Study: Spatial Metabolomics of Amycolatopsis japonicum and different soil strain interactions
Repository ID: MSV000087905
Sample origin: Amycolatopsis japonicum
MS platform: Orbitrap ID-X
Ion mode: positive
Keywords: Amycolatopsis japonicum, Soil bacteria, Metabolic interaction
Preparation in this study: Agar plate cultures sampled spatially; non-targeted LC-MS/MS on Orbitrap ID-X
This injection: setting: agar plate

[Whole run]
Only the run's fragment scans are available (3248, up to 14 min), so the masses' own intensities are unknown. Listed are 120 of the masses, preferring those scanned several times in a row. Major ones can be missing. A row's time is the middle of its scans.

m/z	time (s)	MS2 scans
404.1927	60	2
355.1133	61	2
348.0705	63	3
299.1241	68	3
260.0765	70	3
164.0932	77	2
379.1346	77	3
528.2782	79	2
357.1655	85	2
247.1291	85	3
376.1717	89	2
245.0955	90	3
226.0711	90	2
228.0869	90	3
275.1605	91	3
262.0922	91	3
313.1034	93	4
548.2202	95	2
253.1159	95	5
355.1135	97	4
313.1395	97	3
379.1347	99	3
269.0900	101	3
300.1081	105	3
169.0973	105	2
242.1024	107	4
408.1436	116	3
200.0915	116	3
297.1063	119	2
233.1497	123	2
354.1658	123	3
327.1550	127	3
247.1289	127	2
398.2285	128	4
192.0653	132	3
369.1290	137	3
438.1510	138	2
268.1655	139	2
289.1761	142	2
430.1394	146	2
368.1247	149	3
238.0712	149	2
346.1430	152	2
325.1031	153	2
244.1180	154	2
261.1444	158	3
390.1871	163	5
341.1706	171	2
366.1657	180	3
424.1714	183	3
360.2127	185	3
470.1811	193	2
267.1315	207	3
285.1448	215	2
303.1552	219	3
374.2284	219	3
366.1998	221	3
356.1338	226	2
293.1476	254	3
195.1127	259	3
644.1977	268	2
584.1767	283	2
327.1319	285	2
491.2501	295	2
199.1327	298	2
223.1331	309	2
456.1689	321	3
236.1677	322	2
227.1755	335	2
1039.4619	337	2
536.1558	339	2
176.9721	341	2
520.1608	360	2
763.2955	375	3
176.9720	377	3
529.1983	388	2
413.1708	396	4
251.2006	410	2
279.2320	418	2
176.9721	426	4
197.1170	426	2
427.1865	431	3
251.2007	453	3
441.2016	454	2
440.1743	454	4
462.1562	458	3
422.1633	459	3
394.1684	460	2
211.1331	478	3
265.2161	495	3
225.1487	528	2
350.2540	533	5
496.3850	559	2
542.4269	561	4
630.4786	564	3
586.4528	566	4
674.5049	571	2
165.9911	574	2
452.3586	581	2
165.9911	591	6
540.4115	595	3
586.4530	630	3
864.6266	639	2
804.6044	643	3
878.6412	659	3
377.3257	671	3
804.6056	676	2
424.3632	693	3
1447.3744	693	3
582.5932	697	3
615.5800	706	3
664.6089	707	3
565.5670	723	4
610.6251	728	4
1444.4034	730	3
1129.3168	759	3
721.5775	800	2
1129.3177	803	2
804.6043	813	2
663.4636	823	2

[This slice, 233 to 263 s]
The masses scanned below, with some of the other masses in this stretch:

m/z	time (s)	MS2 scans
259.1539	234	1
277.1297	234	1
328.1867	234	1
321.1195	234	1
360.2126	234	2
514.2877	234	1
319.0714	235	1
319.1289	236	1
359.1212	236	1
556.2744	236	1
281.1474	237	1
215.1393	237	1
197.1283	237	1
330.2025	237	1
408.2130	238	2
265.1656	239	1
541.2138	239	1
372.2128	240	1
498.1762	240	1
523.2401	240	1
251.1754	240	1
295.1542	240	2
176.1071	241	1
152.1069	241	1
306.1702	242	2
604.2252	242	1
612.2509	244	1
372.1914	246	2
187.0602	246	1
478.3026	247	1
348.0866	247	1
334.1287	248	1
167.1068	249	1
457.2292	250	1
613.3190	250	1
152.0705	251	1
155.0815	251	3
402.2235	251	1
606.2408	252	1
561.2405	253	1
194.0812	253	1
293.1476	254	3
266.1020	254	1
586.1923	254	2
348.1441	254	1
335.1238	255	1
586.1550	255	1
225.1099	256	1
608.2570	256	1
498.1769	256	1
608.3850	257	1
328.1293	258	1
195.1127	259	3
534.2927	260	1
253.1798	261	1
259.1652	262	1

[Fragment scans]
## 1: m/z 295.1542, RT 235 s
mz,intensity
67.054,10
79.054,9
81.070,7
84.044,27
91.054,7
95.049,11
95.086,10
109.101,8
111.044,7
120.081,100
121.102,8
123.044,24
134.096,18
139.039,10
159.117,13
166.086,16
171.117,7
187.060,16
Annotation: Small ions: 171.117 C13H15+, 139.039 C7H7O3+, 134.096 C9H12N+, 123.044 C7H7O2+, 120.081 C8H10N+, 111.044 C6H7O2+, 109.101 C8H13+, 95.086 C7H11+, 95.049 C6H7O+, 91.054 C7H7+, 84.044 C4H6NO+, 81.070 C6H9+, 79.054 C6H7+, 67.054 C5H7+. Commonly read as 120.081 (phenylalanine immonium), 84.044 (glutamate or glutamine fragment), though other structures fit.

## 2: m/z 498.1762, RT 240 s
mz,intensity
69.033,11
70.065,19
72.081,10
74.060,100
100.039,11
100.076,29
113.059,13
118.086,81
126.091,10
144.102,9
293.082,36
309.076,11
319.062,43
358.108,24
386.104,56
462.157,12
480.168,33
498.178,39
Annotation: Ion C26H28NO9+, likely [M+H]+ of C26H27NO9; structure open.
Peak formulas, by exact mass: 69.033 C4H5O+; 70.065 C4H8N+; 72.081 C4H10N+; 74.060 C3H8NO+; 100.039 C4H6NO2+; 100.076 C5H10NO+; 113.059 C6H9O2+; 118.086 C5H12NO2+; 126.091 C7H12NO+; 144.102 C7H14NO2+; 309.076 C18H13O5+; 498.178 C26H28NO9+ (precursor)

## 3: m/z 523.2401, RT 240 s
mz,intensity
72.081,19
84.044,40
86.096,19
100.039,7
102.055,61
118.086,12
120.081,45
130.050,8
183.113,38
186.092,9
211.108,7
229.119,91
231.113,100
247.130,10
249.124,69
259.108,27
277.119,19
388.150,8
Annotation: Ion C24H35N4O9+, likely [M+H]+ of C24H34N4O9; structure open. Likely class: Polypeptides.
Candidates for C24H34N4O9 [M+H]+, with the chance of each: CC(C)C(NC(=O)C(CCC(=O)O)NC(=O)C(Cc1ccccc1)NC(=O)C(N)CCC(=O)O)C(=O)O (in silico) 22%; none of these 78%
Peak formulas, by exact mass: 72.081 C4H10N+; 84.044 C4H6NO+; 86.096 C5H12N+; 100.039 C4H6NO2+; 102.055 C4H8NO2+; 118.086 C5H12NO2+; 120.081 C8H10N+; 130.050 C5H8NO3+; 183.113 C9H15N2O2+; 211.108 C10H15N2O3+; 229.119 C10H17N2O4+; 231.113 C13H15N2O2+; 247.130 C13H17N3O2+•; 249.124 C13H17N2O3+; 259.108 C14H15N2O3+; 388.150 C19H22N3O6+

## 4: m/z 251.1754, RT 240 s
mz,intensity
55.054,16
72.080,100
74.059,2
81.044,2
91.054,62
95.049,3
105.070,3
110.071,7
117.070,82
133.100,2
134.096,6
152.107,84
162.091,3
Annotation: Ion C14H23N2O2+, likely [M+H]+ of C14H22N2O2; structure open. Likely class: Carboxylic acids and derivatives.
Peak formulas, by exact mass: 55.054 C4H7+; 72.080 C4H10N+; 91.054 C7H7+; 117.070 C9H9+; 134.096 C9H12N+; 152.107 C9H14NO+

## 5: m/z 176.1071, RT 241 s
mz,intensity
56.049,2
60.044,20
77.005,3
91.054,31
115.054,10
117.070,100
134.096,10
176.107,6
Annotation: Composition C11H14NO+; not identified further.
Candidates for C11H13NO [M+H]+, with the chance of each: 4-benzyl-2-methyl-4,5-dihydro-1,3-oxazole, CC1=NC(Cc2ccccc2)CO1 13%; none of these 87%
Peak formulas, by exact mass: 60.044 C2H6NO+; 91.054 C7H7+; 115.054 C9H7+; 117.070 C9H9+; 134.096 C9H12N+; 176.107 C11H14NO+ (precursor)

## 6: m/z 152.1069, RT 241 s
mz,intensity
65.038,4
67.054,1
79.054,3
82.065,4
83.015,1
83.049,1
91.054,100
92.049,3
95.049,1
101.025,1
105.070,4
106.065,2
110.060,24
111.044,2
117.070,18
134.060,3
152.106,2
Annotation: Composition C9H14NO+; not identified further. Likely class: Benzene and substituted derivatives.
Peak formulas, by exact mass: 91.054 C7H7+; 105.070 C8H9+; 110.060 C6H8NO+; 117.070 C9H9+; 152.106 C9H14NO+ (precursor)

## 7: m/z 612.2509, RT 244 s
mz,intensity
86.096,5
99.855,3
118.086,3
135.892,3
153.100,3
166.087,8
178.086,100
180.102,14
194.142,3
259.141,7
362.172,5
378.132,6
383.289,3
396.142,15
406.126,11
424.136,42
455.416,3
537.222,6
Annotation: Small ions: 166.087 C9H12NO2+, 86.096 C5H12N+.

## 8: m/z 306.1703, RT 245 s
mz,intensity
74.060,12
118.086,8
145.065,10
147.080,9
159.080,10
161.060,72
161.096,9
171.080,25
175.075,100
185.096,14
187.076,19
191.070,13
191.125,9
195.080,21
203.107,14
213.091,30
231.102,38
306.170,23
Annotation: Ion C17H24NO4+, likely [M+H]+ of C17H23NO4; structure open.
Peak formulas, by exact mass: 74.060 C3H8NO+; 118.086 C5H12NO2+; 145.065 C10H9O+; 147.080 C10H11O+; 159.080 C11H11O+; 161.060 C10H9O2+; 161.096 C11H13O+; 171.080 C12H11O+; 175.075 C11H11O2+; 185.096 C13H13O+; 187.076 C12H11O2+; 191.070 C11H11O3+; 195.080 C14H11O+; 203.107 C13H15O2+; 213.091 C14H13O2+; 231.102 C14H15O3+; 306.170 C17H24NO4+ (precursor)

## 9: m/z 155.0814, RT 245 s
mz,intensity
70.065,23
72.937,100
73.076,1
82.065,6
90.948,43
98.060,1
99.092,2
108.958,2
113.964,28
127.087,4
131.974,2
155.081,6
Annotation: Best ion formula, uncertain: C7H11N2O2+. Much of the strong signal is not assigned to this ion.

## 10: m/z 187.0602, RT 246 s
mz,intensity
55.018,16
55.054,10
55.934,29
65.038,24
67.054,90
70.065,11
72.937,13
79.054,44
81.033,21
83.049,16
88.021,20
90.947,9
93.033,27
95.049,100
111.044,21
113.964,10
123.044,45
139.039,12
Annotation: Formula only (level 4): ion C8H11O5+; adduct uncertain.
Peak formulas, by exact mass: 55.018 C3H3O+; 55.054 C4H7+; 65.038 C5H5+; 67.054 C5H7+; 79.054 C6H7+; 81.033 C5H5O+; 83.049 C5H7O+; 93.033 C6H5O+; 95.049 C6H7O+; 111.044 C6H7O2+; 123.044 C7H7O2+; 139.039 C7H7O3+

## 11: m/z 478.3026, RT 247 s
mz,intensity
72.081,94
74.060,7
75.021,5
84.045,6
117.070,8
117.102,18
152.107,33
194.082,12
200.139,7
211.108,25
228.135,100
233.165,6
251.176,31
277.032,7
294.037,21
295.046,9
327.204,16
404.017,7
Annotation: Ion C24H40N5O5+, likely [M+H]+ of C24H39N5O5; structure open. Likely class: Carboxylic acids and derivatives.
Candidates for C24H39N5O5 [M+H]+, with the chance of each: CC(C)C(N)C(=O)NC(CCC(N)=O)C(=O)NC(C(=O)NC(CO)Cc1ccccc1)C(C)C (in silico) 20%; none of these 80%
Peak formulas, by exact mass: 72.081 C4H10N+; 74.060 C3H8NO+; 84.045 C4H6NO+; 117.070 C9H9+; 117.102 C5H13N2O+; 152.107 C9H14NO+; 200.139 C9H18N3O2+; 211.108 C10H15N2O3+; 228.135 C10H18N3O3+; 233.165 C14H21N2O+; 251.176 C14H23N2O2+; 327.204 C17H29NO5+•

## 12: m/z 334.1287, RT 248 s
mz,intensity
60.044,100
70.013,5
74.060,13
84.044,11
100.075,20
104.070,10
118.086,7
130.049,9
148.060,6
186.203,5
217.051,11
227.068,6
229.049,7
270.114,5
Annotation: Ion C17H20NO6+, likely [M+H]+ of C17H19NO6; structure open.
Peak formulas, by exact mass: 60.044 C2H6NO+; 74.060 C3H8NO+; 84.044 C4H6NO+; 100.075 C5H10NO+; 104.070 C4H10NO2+; 118.086 C5H12NO2+; 130.049 C5H8NO3+; 148.060 C5H10NO4+; 229.049 C13H9O4+

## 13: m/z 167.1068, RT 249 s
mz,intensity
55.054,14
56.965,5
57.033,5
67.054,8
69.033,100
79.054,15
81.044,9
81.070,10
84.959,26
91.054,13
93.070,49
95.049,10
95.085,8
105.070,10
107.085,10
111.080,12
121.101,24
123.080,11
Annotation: Composition C10H15O2+; not identified further. May be an in-source fragment.
Peak formulas, by exact mass: 55.054 C4H7+; 57.033 C3H5O+; 67.054 C5H7+; 69.033 C4H5O+; 79.054 C6H7+; 81.070 C6H9+; 91.054 C7H7+; 93.070 C7H9+; 95.049 C6H7O+; 95.085 C7H11+; 105.070 C8H9+; 107.085 C8H11+; 111.080 C7H11O+; 121.101 C9H13+; 123.080 C8H11O+

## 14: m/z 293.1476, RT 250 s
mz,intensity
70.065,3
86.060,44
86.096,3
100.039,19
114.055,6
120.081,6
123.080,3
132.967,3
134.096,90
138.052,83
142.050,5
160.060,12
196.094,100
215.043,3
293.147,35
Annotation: Ion C13H22N2NaO4+, likely [M+Na]+ of C13H22N2O4; structure open. This scan alone may not settle the call.
Peak formulas, by exact mass: 86.060 C4H8NO+; 100.039 C4H6NO2+; 114.055 C5H8NO2+; 120.081 C8H10N+; 134.096 C9H12N+; 138.052 C5H9NNaO2+; 142.050 C6H8NO3+; 160.060 C6H10NO4+; 196.094 C8H15NNaO3+; 293.147 C13H22N2NaO4+ (precursor)

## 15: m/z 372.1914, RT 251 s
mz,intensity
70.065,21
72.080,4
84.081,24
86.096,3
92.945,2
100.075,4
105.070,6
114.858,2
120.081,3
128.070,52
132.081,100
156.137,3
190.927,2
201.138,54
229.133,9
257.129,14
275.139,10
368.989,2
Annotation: Ion C20H26N3O4+, likely [M+H]+ of C20H25N3O4; structure open. Likely class: Carboxylic acids and derivatives.
Peak formulas, by exact mass: 70.065 C4H8N+; 72.080 C4H10N+; 84.081 C5H10N+; 100.075 C5H10NO+; 105.070 C8H9+; 128.070 C6H10NO2+; 132.081 C9H10N+; 201.138 C13H17N2+; 229.133 C14H17N2O+; 257.129 C15H17N2O2+; 275.139 C15H19N2O3+

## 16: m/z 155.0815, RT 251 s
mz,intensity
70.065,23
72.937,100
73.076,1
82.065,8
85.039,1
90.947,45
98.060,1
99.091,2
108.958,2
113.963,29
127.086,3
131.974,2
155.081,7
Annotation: Best ion formula, uncertain: C7H11N2O2+. Much of the strong signal is not assigned to this ion.

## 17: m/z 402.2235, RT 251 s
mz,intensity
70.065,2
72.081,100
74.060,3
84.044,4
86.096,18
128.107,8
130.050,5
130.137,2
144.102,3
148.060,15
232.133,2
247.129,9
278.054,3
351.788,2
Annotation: Ion C18H32N3O7+, likely [M+H]+ of C18H31N3O7; structure open.
Peak formulas, by exact mass: 72.081 C4H10N+; 84.044 C4H6NO+; 86.096 C5H12N+; 128.107 C7H14NO+; 130.050 C5H8NO3+; 148.060 C5H10NO4+; 247.129 C10H19N2O5+

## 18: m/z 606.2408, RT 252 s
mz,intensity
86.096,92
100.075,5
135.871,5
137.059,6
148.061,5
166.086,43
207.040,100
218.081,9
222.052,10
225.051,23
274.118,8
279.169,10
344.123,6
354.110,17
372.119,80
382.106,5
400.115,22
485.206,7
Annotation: Small ions: 166.086 C9H12NO2+, 86.096 C5H12N+. Commonly read as 86.096 (leucine or isoleucine immonium), though other structures fit.

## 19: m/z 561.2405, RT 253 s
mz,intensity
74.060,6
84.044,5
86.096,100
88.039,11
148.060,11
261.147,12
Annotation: Formula candidates: C23H37N4O12+, score 0.15. Small ions: 88.039 C3H6NO2+, 86.096 C5H12N+, 84.044 C4H6NO+, 74.060 C3H8NO+. Commonly read as 86.096 (leucine or isoleucine immonium), though other structures fit.

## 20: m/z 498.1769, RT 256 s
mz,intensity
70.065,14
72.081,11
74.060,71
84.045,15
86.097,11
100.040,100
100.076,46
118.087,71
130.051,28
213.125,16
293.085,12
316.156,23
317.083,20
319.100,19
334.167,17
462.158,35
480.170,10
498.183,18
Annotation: Small ions: 100.076 C5H10NO+, 100.040 C4H6NO2+, 86.097 C5H12N+, 84.045 C4H6NO+, 74.060 C3H8NO+, 72.081 C4H10N+, 70.065 C4H8N+.

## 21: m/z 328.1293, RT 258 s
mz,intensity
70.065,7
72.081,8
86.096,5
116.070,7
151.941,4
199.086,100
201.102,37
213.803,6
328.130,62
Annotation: Best ion formula, uncertain: C17H18N3O4+.
Peak formulas, by exact mass: 70.065 C4H8N+; 72.081 C4H10N+; 86.096 C5H12N+; 116.070 C5H10NO2+; 199.086 C12H11N2O+; 201.102 C12H13N2O+; 328.130 C17H18N3O4+ (precursor)

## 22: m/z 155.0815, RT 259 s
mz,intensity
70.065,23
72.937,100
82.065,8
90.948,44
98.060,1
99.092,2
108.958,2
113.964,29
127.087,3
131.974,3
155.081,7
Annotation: Best ion formula, uncertain: C7H11N2O2+. Much of the strong signal is not assigned to this ion.

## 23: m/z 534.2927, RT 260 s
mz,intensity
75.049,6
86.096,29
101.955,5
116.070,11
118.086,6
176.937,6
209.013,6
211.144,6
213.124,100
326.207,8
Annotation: Ion C26H40N5O7+, likely [M+H]+ of C26H39N5O7; structure open.
Peak formulas, by exact mass: 86.096 C5H12N+; 116.070 C5H10NO2+; 118.086 C5H12NO2+; 211.144 C11H19N2O2+; 213.124 C10H17N2O3+; 326.207 C16H28N3O4+

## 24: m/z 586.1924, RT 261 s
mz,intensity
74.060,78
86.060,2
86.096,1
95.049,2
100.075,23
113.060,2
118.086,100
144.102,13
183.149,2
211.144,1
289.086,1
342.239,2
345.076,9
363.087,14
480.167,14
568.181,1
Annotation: Ion C29H32NO12+, likely [M+H]+ of C29H31NO12; structure open. Likely class: Anthracyclines.
Peak formulas, by exact mass: 74.060 C3H8NO+; 100.075 C5H10NO+; 118.086 C5H12NO2+; 144.102 C7H14NO2+; 345.076 C21H13O5+; 363.087 C21H15O6+

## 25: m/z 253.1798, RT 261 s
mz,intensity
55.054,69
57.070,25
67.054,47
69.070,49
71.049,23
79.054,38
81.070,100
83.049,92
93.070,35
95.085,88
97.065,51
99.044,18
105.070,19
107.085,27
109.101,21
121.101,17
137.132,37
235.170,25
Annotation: Composition C15H25O3+; not identified further.
Peak formulas, by exact mass: 55.054 C4H7+; 57.070 C4H9+; 67.054 C5H7+; 69.070 C5H9+; 71.049 C4H7O+; 79.054 C6H7+; 81.070 C6H9+; 83.049 C5H7O+; 93.070 C7H9+; 95.085 C7H11+; 97.065 C6H9O+; 99.044 C5H7O2+; 105.070 C8H9+; 107.085 C8H11+; 109.101 C8H13+; 121.101 C9H13+; 137.132 C10H17+; 235.170 C15H23O2+

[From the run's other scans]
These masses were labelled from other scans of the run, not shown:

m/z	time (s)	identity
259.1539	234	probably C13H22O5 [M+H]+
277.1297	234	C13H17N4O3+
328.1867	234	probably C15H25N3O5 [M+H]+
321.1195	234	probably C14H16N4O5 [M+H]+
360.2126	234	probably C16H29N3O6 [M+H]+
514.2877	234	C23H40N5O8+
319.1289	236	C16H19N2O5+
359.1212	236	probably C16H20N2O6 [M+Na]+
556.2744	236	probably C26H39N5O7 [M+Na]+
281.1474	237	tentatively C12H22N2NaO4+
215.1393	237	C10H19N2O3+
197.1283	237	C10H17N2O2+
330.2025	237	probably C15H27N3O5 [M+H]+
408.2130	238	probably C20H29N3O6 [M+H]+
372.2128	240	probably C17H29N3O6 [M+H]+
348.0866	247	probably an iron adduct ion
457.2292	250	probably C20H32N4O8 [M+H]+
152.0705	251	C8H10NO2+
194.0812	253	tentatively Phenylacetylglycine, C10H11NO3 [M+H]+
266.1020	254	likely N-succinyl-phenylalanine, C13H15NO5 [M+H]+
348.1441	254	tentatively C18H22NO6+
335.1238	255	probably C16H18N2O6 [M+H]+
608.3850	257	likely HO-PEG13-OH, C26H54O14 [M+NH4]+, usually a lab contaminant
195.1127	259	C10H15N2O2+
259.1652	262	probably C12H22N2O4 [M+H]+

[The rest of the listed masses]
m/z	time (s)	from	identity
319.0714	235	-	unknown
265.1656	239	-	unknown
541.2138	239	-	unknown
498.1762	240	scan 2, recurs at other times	probably C26H27NO9 [M+H]+ (perhaps background, or a peak's tail)
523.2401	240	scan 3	probably C24H34N4O9 [M+H]+
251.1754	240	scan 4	probably C14H22N2O2 [M+H]+
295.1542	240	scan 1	unknown
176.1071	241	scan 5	C11H14NO+
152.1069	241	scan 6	C9H14NO+
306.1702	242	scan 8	probably C17H23NO4 [M+H]+
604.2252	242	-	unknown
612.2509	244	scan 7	unknown
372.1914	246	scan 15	probably C20H25N3O4 [M+H]+
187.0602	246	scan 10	C8H11O5+
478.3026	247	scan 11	probably C24H39N5O5 [M+H]+
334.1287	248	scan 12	probably C17H19NO6 [M+H]+
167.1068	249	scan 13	C10H15O2+
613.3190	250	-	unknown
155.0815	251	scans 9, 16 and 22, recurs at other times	tentatively C7H11N2O2+ (the spectrum may be mixed) (perhaps background, or a peak's tail)
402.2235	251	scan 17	probably C18H31N3O7 [M+H]+
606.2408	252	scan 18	unknown
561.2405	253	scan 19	unknown
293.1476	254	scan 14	probably C13H22N2O4 [M+Na]+
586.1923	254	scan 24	probably C29H31NO12 [M+H]+
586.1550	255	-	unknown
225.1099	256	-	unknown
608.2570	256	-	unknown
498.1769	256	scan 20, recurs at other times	unknown (perhaps background, or a peak's tail)
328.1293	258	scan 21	tentatively C17H18N3O4+
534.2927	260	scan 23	probably C26H39N5O7 [M+H]+
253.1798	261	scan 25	C15H25O3+